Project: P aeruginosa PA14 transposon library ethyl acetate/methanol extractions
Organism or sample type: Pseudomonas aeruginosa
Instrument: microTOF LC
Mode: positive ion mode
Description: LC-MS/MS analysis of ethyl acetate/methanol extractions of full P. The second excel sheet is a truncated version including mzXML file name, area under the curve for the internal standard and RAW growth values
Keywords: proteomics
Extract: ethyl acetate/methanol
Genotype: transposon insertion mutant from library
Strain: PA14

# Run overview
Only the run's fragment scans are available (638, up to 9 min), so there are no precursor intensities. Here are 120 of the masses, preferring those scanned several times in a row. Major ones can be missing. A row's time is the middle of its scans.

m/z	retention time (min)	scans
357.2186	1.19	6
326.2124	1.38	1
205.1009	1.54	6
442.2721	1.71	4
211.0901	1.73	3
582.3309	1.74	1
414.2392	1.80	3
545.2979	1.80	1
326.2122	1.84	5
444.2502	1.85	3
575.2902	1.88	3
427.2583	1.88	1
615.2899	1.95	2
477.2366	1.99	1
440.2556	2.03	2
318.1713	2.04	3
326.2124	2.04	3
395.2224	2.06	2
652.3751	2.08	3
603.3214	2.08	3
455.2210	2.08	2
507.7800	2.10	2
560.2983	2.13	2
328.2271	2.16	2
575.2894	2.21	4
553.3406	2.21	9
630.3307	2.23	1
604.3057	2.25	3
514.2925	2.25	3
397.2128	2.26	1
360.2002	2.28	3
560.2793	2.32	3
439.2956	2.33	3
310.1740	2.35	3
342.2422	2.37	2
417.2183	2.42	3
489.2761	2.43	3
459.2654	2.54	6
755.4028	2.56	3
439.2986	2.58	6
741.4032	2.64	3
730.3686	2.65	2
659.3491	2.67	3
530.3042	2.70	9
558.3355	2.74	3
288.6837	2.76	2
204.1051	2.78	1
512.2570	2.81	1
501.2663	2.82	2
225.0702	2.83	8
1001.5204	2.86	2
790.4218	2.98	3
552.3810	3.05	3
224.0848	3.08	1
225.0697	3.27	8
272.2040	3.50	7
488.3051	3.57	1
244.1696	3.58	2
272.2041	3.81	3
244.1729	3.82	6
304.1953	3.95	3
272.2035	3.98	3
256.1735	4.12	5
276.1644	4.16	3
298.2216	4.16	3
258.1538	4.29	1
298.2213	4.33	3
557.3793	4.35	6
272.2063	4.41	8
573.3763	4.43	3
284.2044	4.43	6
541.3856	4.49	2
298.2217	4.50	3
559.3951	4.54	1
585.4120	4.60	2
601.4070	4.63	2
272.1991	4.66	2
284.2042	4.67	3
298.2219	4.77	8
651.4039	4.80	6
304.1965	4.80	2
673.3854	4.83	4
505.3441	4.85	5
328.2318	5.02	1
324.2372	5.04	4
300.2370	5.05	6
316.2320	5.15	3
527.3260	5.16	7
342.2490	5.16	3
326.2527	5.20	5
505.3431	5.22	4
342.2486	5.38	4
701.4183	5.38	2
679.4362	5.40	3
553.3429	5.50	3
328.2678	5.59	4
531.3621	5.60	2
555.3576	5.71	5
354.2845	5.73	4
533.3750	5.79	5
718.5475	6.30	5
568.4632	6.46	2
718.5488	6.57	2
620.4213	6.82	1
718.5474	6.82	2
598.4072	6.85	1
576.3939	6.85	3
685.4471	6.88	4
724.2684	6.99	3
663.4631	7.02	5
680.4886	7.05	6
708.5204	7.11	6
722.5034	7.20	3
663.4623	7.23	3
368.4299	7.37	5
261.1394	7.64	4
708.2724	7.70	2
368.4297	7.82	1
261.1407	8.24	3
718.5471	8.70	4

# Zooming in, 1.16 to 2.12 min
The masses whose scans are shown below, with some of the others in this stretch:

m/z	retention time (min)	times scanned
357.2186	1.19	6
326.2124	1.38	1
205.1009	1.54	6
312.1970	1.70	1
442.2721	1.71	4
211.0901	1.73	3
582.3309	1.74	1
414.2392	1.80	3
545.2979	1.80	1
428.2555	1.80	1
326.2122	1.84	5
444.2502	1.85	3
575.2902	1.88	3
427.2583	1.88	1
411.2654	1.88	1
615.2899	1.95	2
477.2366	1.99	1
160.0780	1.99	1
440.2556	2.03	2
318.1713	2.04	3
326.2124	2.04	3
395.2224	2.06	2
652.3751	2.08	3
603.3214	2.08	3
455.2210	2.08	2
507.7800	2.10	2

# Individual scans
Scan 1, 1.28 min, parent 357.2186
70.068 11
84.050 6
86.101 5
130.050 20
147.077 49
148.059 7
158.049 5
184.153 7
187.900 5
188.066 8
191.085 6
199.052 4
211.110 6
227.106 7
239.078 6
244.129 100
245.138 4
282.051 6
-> Tentatively Ile-Pro-Gln, CCC(C)C(N)C(=O)N1CCCC1C(=O)NC(CCC(N)=O)C(=O)O or a related isomer (C16H28N4O5, [M+H]+). (p = 0.52).
Structure candidates for C16H28N4O5 [M+H]+, most likely first:
  Ile-Pro-Gln, CCC(C)C(N)C(=O)N1CCCC1C(=O)NC(CCC(N)=O)C(=O)O, p=0.38
  Leu-Pro-Gln, CC(C)CC(N)C(=O)N1CCCC1C(=O)NC(CCC(N)=O)C(=O)O, p=0.20
  other, p=0.42
Peaks:
  130.050 C5H8NO3+
  147.077 C5H11N2O3+
  148.059 C5H10NO4+
  188.066 C6H10N3O4+
  244.129 C10H18N3O4+

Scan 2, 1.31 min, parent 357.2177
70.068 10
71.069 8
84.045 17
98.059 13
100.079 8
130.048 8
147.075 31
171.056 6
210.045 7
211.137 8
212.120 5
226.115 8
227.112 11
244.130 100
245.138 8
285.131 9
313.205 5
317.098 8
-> C16H29N4O5+; most likely C16H28N4O5 as [M+H]+. No structure assigned. A better scan would help confirm this. (p = 0.87).
Structure candidates for C16H28N4O5 [M+H]+, most likely first:
  Ile-Pro-Gln, CCC(C)C(N)C(=O)N1CCCC1C(=O)NC(CCC(N)=O)C(=O)O, p=0.10
  Leu-Pro-Gln, CC(C)CC(N)C(=O)N1CCCC1C(=O)NC(CCC(N)=O)C(=O)O, p=0.07
  other, p=0.83
Peaks:
  84.045 C4H6NO+
  98.059 C5H8NO+
  147.075 C5H11N2O3+
  171.056 C10H7N2O+
  227.112 C9H15N4O3+
  244.130 C10H18N3O4+

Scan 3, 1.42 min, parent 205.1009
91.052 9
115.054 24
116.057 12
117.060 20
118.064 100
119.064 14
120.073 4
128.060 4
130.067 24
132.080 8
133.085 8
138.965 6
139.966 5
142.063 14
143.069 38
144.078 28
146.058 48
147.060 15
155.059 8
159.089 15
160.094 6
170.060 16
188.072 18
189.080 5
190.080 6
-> The ion is C11H13N2O2+. Much of the strong signal is not assigned to this ion.

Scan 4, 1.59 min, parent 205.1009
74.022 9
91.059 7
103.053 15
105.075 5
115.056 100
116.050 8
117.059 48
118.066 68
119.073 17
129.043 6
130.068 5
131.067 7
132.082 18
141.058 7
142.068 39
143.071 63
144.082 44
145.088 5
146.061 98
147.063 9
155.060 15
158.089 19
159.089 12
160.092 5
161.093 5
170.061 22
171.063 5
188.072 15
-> C11H13N2O2+; most likely C11H12N2O2 as [M+H]+. No structure assigned. (p = 0.83).
Structure candidates for C11H12N2O2 [M+H]+, most likely first:
  Tryptophan, NC(Cc1c[nH]c2ccccc12)C(=O)O, p=0.15
  other, p=0.85
Peaks:
  74.022 C2H4NO2+
  103.053 C8H7+
  115.056 C9H7+
  116.050 C8H6N+
  118.066 C8H8N+
  129.043 C8H5N2+
  132.082 C9H10N+
  144.082 C10H10N+
  146.061 C9H8NO+
  155.060 C10H7N2+
  170.061 C11H8NO+
  188.072 C11H10NO2+

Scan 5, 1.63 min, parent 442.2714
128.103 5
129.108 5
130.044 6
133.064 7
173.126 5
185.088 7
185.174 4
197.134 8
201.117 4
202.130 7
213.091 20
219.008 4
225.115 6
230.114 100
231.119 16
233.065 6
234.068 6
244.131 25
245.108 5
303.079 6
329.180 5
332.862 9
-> C20H36N5O6+; most likely C20H35N5O6 as [M+H]+. No structure assigned. A better scan would help confirm this. (p = 0.77).
Peaks:
  185.174 C9H21N4+
  197.134 C15H17+
  202.130 C7H16N5O2+
  213.091 C14H13O2+
  225.115 C13H13N4+
  230.114 C9H16N3O4+
  234.068 C14H8N3O+
  244.131 C10H18N3O4+
  329.180 C14H25N4O5+

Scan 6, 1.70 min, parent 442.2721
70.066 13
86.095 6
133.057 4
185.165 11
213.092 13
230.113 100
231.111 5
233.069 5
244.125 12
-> C20H36N5O6+; most likely C20H35N5O6 as [M+H]+. No structure assigned. (p = 0.83).
Structure candidates for C20H35N5O6 [M+H]+, most likely first:
  CCC(C)C(N)C(=O)NC(C(=O)N1CCCC1C(=O)NC(CC(N)=O)C(=O)O)C(C)C (in silico), p=0.06
  CC(C)CC(N)C(=O)NC(C(=O)N1CCCC1C(=O)NC(CC(N)=O)C(=O)O)C(C)C (in silico), p=0.04
  other, p=0.90
Peaks:
  70.066 C4H8N+
  86.095 C5H12N+
  185.165 C10H21N2O+
  213.092 C14H13O2+
  230.113 C9H16N3O4+
  244.125 C5H18N5O6+

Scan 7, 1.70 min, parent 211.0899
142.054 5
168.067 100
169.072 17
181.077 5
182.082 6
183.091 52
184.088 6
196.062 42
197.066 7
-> Likely Pyocyanin, C[n+]1c2ccccc2nc2c([O-])cccc21 (C13H10N2O, [M+H]+). (p = 0.89).
Structure candidates for C13H10N2O [M+H]+, most likely first:
  Pyocyanin, C[n+]1c2ccccc2nc2c([O-])cccc21, p=0.89
  other, p=0.11
Peaks:
  181.077 C12H9N2+
  183.091 C12H11N2+

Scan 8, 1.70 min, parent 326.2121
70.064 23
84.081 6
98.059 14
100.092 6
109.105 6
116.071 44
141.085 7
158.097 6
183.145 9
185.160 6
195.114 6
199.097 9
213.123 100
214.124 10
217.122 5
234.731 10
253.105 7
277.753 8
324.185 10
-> Best ion formula, uncertain: C16H28N3O4+. A better scan would help confirm this. (p = 0.68).
Structure candidates for C16H27N3O4 [M+H]+, most likely first:
  Ile-Pro-Pro, CCC(C)C(N)C(=O)N1CCCC1C(=O)N1CCCC1C(=O)O, p=0.19
  Leu-Pro-Pro, CC(C)CC(N)C(=O)N1CCCC1C(=O)N1CCCC1C(=O)O, p=0.18
  Pro-Ile-Pro, CCC(C)C(NC(=O)C1CCCN1)C(=O)N1CCCC1C(=O)O, p=0.03
  other, p=0.60
Peaks:
  70.064 C4H8N+
  84.081 C5H10N+
  98.059 C5H8NO+
  116.071 C5H10NO2+
  158.097 C11H12N+
  195.114 C10H15N2O2+
  199.097 C10H15O4+
  213.123 C10H17N2O3+
  217.122 C14H17O2+

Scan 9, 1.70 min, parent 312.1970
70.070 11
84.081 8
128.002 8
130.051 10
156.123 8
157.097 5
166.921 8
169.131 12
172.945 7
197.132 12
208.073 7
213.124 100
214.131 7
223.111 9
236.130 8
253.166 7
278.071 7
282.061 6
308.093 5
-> Best ion formula, uncertain: C20H26NO2+. A better scan would help confirm this. Much of the strong signal is not assigned to this ion.

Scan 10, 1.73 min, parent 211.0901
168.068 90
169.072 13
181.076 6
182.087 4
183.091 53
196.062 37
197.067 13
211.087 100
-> Likely Pyocyanin, C[n+]1c2ccccc2nc2c([O-])cccc21 (C13H10N2O, [M+H]+). (p = 0.90).
Structure candidates for C13H10N2O [M+H]+, most likely first:
  Pyocyanin, C[n+]1c2ccccc2nc2c([O-])cccc21, p=0.90
  other, p=0.10
Peaks:
  181.076 C12H9N2+
  183.091 C12H11N2+
  211.087 C13H11N2O+ precursor

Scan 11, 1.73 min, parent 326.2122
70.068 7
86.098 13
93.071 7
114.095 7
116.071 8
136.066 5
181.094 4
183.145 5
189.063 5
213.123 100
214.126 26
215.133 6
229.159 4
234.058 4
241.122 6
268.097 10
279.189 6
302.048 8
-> Tentatively Ile-Pro-Pro, CCC(C)C(N)C(=O)N1CCCC1C(=O)N1CCCC1C(=O)O or a related isomer (C16H27N3O4, [M+H]+). (p = 0.51).
Structure candidates for C16H27N3O4 [M+H]+, most likely first:
  Ile-Pro-Pro, CCC(C)C(N)C(=O)N1CCCC1C(=O)N1CCCC1C(=O)O, p=0.36
  Leu-Pro-Pro, CC(C)CC(N)C(=O)N1CCCC1C(=O)N1CCCC1C(=O)O, p=0.21
  other, p=0.43
Peaks:
  86.098 C5H12N+
  93.071 C7H9+
  116.071 C5H10NO2+
  213.123 C10H17N2O3+

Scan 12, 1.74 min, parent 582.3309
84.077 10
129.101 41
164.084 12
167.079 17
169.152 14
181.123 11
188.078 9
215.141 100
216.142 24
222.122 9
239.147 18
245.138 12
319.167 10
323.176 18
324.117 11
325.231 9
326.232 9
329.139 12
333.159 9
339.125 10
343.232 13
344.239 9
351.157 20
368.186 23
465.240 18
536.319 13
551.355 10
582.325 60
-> C26H44N7O8+; most likely C26H43N7O8 as [M+H]+. No structure assigned. A better scan would help confirm this. (p = 0.86).
Structure candidates for C26H43N7O8 [M+H]+, most likely first:
  CC(C)C(NC(=O)C1CCCN1C(=O)C(CCCCN)NC(=O)C(CCC(N)=O)NC(=O)C1CCC(=O)N1)C(=O)O (in silico), p=0.14
  other, p=0.86
Peaks:
  181.123 C11H17O2+
  188.078 C5H10N5O3+
  339.125 C9H19N6O8+
  351.157 C17H23N2O6+
  465.240 C22H33N4O7+
  536.319 C25H42N7O6+
  582.325 C26H44N7O8+ precursor

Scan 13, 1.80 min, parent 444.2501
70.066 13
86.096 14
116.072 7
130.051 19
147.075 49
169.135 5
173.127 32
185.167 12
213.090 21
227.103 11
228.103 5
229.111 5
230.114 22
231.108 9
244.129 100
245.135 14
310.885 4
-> C19H34N5O7+; most likely C19H33N5O7 as [M+H]+. No structure assigned. A better scan would help confirm this. (p = 0.70).
Peaks:
  70.066 C4H8N+
  86.096 C5H12N+
  116.072 C5H10NO2+
  130.051 C5H8NO3+
  147.075 C5H11N2O3+
  169.135 C9H17N2O+
  227.103 C10H15N2O4+
  228.103 C14H14NO2+
  229.111 C12H13N4O+
  230.114 C9H16N3O4+
  231.108 C8H15N4O4+
  244.129 C10H18N3O4+

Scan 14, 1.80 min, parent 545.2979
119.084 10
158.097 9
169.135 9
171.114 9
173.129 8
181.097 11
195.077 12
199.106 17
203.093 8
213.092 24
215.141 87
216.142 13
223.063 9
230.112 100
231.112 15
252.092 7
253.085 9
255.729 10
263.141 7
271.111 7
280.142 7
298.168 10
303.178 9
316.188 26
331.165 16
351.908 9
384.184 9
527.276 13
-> C23H41N6O9+; most likely C23H40N6O9 as [M+H]+. No structure assigned. A better scan would help confirm this. (p = 0.76).
Structure candidates for C23H40N6O9 [M+H]+, most likely first:
  CC(C)C(NC(=O)C1CCCN1C(=O)C(NC(=O)C(CCC(N)=O)NC(=O)C(N)C(C)O)C(C)O)C(=O)O (in silico), p=0.11
  other, p=0.89
Peaks:
  119.084 C9H11+
  158.097 C11H12N+
  169.135 C9H17N2O+
  171.114 C8H15N2O2+
  173.129 C8H17N2O2+
  181.097 C9H13N2O2+
  195.077 C9H11N2O3+
  252.092 C6H14N5O6+
  331.165 C13H23N4O6+
  527.276 C23H39N6O8+

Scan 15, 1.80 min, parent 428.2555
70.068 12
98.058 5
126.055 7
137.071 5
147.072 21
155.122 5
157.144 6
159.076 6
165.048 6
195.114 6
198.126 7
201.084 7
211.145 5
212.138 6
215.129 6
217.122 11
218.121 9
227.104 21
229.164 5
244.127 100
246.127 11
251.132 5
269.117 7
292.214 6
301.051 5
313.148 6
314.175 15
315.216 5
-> Best ion formula, uncertain: C19H34N5O6+. A better scan would help confirm this. (p = 0.73).
Structure candidates for C19H33N5O6 [M+H]+, most likely first:
  CCC(C)C(NC(=O)C(C)N)C(=O)N1CCCC1C(=O)NC(CCC(N)=O)C(=O)O (in silico), p=0.08
  CC(C)CC(NC(=O)C(C)N)C(=O)N1CCCC1C(=O)NC(CCC(N)=O)C(=O)O (in silico), p=0.05
  other, p=0.87
Peaks:
  126.055 C6H8NO2+
  137.071 C7H9N2O+
  157.144 C7H17N4+
  159.076 C6H11N2O3+
  195.114 C10H15N2O2+
  198.126 C14H16N+
  211.145 C11H19N2O2+
  212.138 C10H18N3O2+
  217.122 C14H17O2+
  229.164 C10H21N4O2+
  313.148 C13H21N4O5+

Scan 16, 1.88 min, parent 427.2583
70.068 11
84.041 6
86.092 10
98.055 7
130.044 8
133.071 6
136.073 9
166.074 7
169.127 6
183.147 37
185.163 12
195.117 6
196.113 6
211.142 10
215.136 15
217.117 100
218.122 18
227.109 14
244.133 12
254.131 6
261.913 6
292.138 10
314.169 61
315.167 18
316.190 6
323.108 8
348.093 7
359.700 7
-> C20H35N4O6+; most likely C20H34N4O6 as [M+H]+. No structure assigned. A better scan would help confirm this. (p = 0.77).
Structure candidates for C20H34N4O6 [M+H]+, most likely first:
  CCC(C)C(N)C(=O)N1CCCC1C(=O)N1CCCC1C(=O)NC(C(=O)O)C(C)O (in silico), p=0.09
  CC(C)CC(N)C(=O)N1CCCC1C(=O)N1CCCC1C(=O)NC(C(=O)O)C(C)O (in silico), p=0.05
  other, p=0.86
Peaks:
  183.147 C10H19N2O+
  185.163 C10H21N2O+
  195.117 C15H15+
  196.113 C14H14N+
  217.117 C9H17N2O4+
  227.109 C15H15O2+
  314.169 C14H24N3O5+

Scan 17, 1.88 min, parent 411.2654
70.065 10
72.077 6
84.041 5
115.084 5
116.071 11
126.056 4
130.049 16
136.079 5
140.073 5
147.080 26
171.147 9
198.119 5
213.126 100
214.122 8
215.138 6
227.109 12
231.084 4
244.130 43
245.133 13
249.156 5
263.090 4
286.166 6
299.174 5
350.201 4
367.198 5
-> Best ion formula, uncertain: C20H35N4O5+. A better scan would help confirm this. (p = 0.66).
Structure candidates for C20H34N4O5 [M+H]+, most likely first:
  CC(C)C(N)C(=O)NC(C(=O)N1CCCC1C(=O)N1CCCC1C(=O)O)C(C)C, p=0.38
  other, p=0.62
Peaks:
  70.065 C4H8N+
  116.071 C5H10NO2+
  126.056 C6H8NO2+
  130.049 C5H8NO3+
  147.080 C10H11O+
  171.147 C9H19N2O+
  214.122 C14H16NO+
  215.138 C10H19N2O3+
  244.130 C10H18N3O4+
  249.156 C9H21N4O4+
  286.166 C14H24NO5+
  367.198 C17H27N4O5+

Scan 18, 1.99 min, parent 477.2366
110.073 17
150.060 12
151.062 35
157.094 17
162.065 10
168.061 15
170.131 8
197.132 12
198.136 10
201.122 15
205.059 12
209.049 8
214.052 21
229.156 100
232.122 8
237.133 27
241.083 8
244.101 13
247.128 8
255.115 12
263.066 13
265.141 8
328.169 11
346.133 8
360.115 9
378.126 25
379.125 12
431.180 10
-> C20H37N4O7S+; most likely C20H36N4O7S as [M+H]+. No structure assigned. A better scan would help confirm this. (p = 0.83).
Structure candidates for C20H36N4O7S [M+H]+, most likely first:
  CCC(C)C(NC(=O)C1CCCN1C(=O)C(CCS(C)=O)NC(=O)C(N)C(C)O)C(=O)O (in silico), p=0.07
  CC(C)CC(NC(=O)C1CCCN1C(=O)C(CCS(C)=O)NC(=O)C(N)C(C)O)C(=O)O (in silico), p=0.03
  other, p=0.90
Peaks:
  150.060 C5H12NO2S+
  151.062 C6H7N4O+
  162.065 C8H8N3O+
  197.132 C15H17+
  201.122 C9H17N2O3+
  244.101 C11H18NO3S+
  263.066 C4H15N4O7S+
  346.133 C15H24NO6S+
  360.115 C15H22NO7S+
  379.125 C13H23N4O7S+
  431.180 C19H31N2O7S+

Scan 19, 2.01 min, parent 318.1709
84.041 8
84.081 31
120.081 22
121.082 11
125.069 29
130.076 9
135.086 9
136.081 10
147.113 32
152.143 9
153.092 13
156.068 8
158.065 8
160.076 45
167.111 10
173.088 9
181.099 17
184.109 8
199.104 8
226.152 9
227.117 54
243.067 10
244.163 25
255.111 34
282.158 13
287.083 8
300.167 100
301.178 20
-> Best ion formula, uncertain: C18H24NO4+. A better scan would help confirm this. Much of the strong signal is not assigned to this ion.

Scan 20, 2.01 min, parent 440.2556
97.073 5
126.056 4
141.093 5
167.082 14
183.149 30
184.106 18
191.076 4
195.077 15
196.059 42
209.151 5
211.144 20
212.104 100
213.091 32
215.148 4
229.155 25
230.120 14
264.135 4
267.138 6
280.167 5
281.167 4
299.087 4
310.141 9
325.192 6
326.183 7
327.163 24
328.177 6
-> C20H34N5O6+; most likely C20H33N5O6 as [M+H]+. No structure assigned. A better scan would help confirm this. (p = 0.72).
Peaks:
  126.056 C6H8NO2+
  167.082 C8H11N2O2+
  183.149 C10H19N2O+
  184.106 C8H14N3O2+
  191.076 C5H11N4O4+
  195.077 C9H11N2O3+
  196.059 C9H10NO4+
  209.151 C8H21N2O4+
  211.144 C11H19N2O2+
  212.104 C9H14N3O3+
  213.091 C14H13O2+
  215.148 C9H19N4O2+
  229.155 C11H21N2O3+
  230.120 C14H16NO2+
  281.167 C18H21N2O+
  327.163 C14H23N4O5+

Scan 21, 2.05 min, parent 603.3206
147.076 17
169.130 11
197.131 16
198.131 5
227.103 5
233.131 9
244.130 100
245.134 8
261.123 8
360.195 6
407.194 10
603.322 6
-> Likely CC(C)C(N)C(=O)N1CCCC1C(=O)NC(Cc1ccc(O)cc1)C(=O)N1CCCC1C(=O)NC(CCC(N)=O)C(=O)O or a close isomer (C29H42N6O8, [M+H]+). (p = 0.76).
Peaks:
  147.076 C5H11N2O3+
  197.131 C15H17+
  244.130 C10H18N3O4+
  261.123 C14H17N2O3+

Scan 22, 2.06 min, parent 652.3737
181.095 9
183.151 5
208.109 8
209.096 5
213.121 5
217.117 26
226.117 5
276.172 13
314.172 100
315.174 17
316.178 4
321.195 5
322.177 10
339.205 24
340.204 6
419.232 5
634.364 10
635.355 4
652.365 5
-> C30H50N7O9+; most likely C30H49N7O9 as [M+H]+. No structure assigned. (p = 0.89).
Structure candidates for C30H49N7O9 [M+H]+, most likely first:
  CC(C)CC(NC(=O)C1CCCN1C(=O)C(N)CCC(N)=O)C(=O)N1CCCC1C(=O)N1CCCC1C(=O)NC(C(=O)O)C(C)O (in silico), p=0.13
  other, p=0.87
Peaks:
  183.151 C10H19N2O+
  208.109 C10H14N3O2+
  209.096 C15H13O+
  652.365 C30H50N7O9+ precursor

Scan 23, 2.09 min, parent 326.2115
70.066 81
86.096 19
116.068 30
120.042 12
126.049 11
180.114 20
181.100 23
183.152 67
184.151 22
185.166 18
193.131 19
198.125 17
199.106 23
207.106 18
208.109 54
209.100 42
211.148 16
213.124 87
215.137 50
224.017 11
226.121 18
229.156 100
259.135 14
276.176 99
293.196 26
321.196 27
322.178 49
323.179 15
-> Best ion formula, uncertain: C16H28N3O4+. A better scan would help confirm this. (p = 0.65).
Structure candidates for C16H27N3O4 [M+H]+, most likely first:
  Ile-Pro-Pro, CCC(C)C(N)C(=O)N1CCCC1C(=O)N1CCCC1C(=O)O, p=0.19
  Leu-Pro-Pro, CC(C)CC(N)C(=O)N1CCCC1C(=O)N1CCCC1C(=O)O, p=0.16
  Pro-Ile-Pro, CCC(C)C(NC(=O)C1CCCN1)C(=O)N1CCCC1C(=O)O, p=0.05
  Pro-Leu-Pro, CC(C)CC(NC(=O)C1CCCN1)C(=O)N1CCCC1C(=O)O, p=0.04
  other, p=0.56
Peaks:
  70.066 C4H8N+
  86.096 C5H12N+
  180.114 C9H14N3O+
  181.100 C14H13+
  185.166 C10H21N2O+
  199.106 C9H15N2O3+
  208.109 C10H14N3O2+
  213.124 C10H17N2O3+
  215.137 C10H19N2O3+
  229.156 C11H21N2O3+

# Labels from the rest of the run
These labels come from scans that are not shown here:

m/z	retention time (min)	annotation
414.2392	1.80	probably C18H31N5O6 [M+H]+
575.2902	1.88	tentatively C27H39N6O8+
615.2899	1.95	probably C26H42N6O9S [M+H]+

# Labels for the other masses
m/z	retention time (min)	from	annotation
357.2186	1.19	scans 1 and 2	tentatively Ile-Pro-Gln or an isomer, C16H28N4O5 [M+H]+
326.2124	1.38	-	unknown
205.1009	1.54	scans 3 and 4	probably C11H12N2O2 [M+H]+
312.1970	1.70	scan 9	tentatively C20H26NO2+ (the spectrum may be mixed)
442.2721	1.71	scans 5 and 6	probably C20H35N5O6 [M+H]+
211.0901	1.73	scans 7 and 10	likely Pyocyanin, C13H10N2O [M+H]+
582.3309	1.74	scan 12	probably C26H43N7O8 [M+H]+
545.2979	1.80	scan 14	probably C23H40N6O9 [M+H]+
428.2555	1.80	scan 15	tentatively C19H34N5O6+
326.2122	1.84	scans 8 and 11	tentatively Ile-Pro-Pro or an isomer, C16H27N3O4 [M+H]+
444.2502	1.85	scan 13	probably C19H33N5O7 [M+H]+
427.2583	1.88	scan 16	probably C20H34N4O6 [M+H]+
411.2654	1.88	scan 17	tentatively C20H35N4O5+
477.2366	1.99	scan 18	probably C20H36N4O7S [M+H]+
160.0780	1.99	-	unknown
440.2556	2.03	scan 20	probably C20H33N5O6 [M+H]+
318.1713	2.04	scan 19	tentatively C18H24NO4+ (the spectrum may be mixed)
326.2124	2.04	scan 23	tentatively C16H28N3O4+
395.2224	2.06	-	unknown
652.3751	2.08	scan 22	probably C30H49N7O9 [M+H]+
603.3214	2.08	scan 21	likely CC(C)C(N)C(=O)N1CCCC1C(=O)NC(Cc1ccc(O)cc1)C(=O)N1CCCC1C(=O)NC(CCC(N)=O)C(=O)O or an isomer, C29H42N6O8 [M+H]+
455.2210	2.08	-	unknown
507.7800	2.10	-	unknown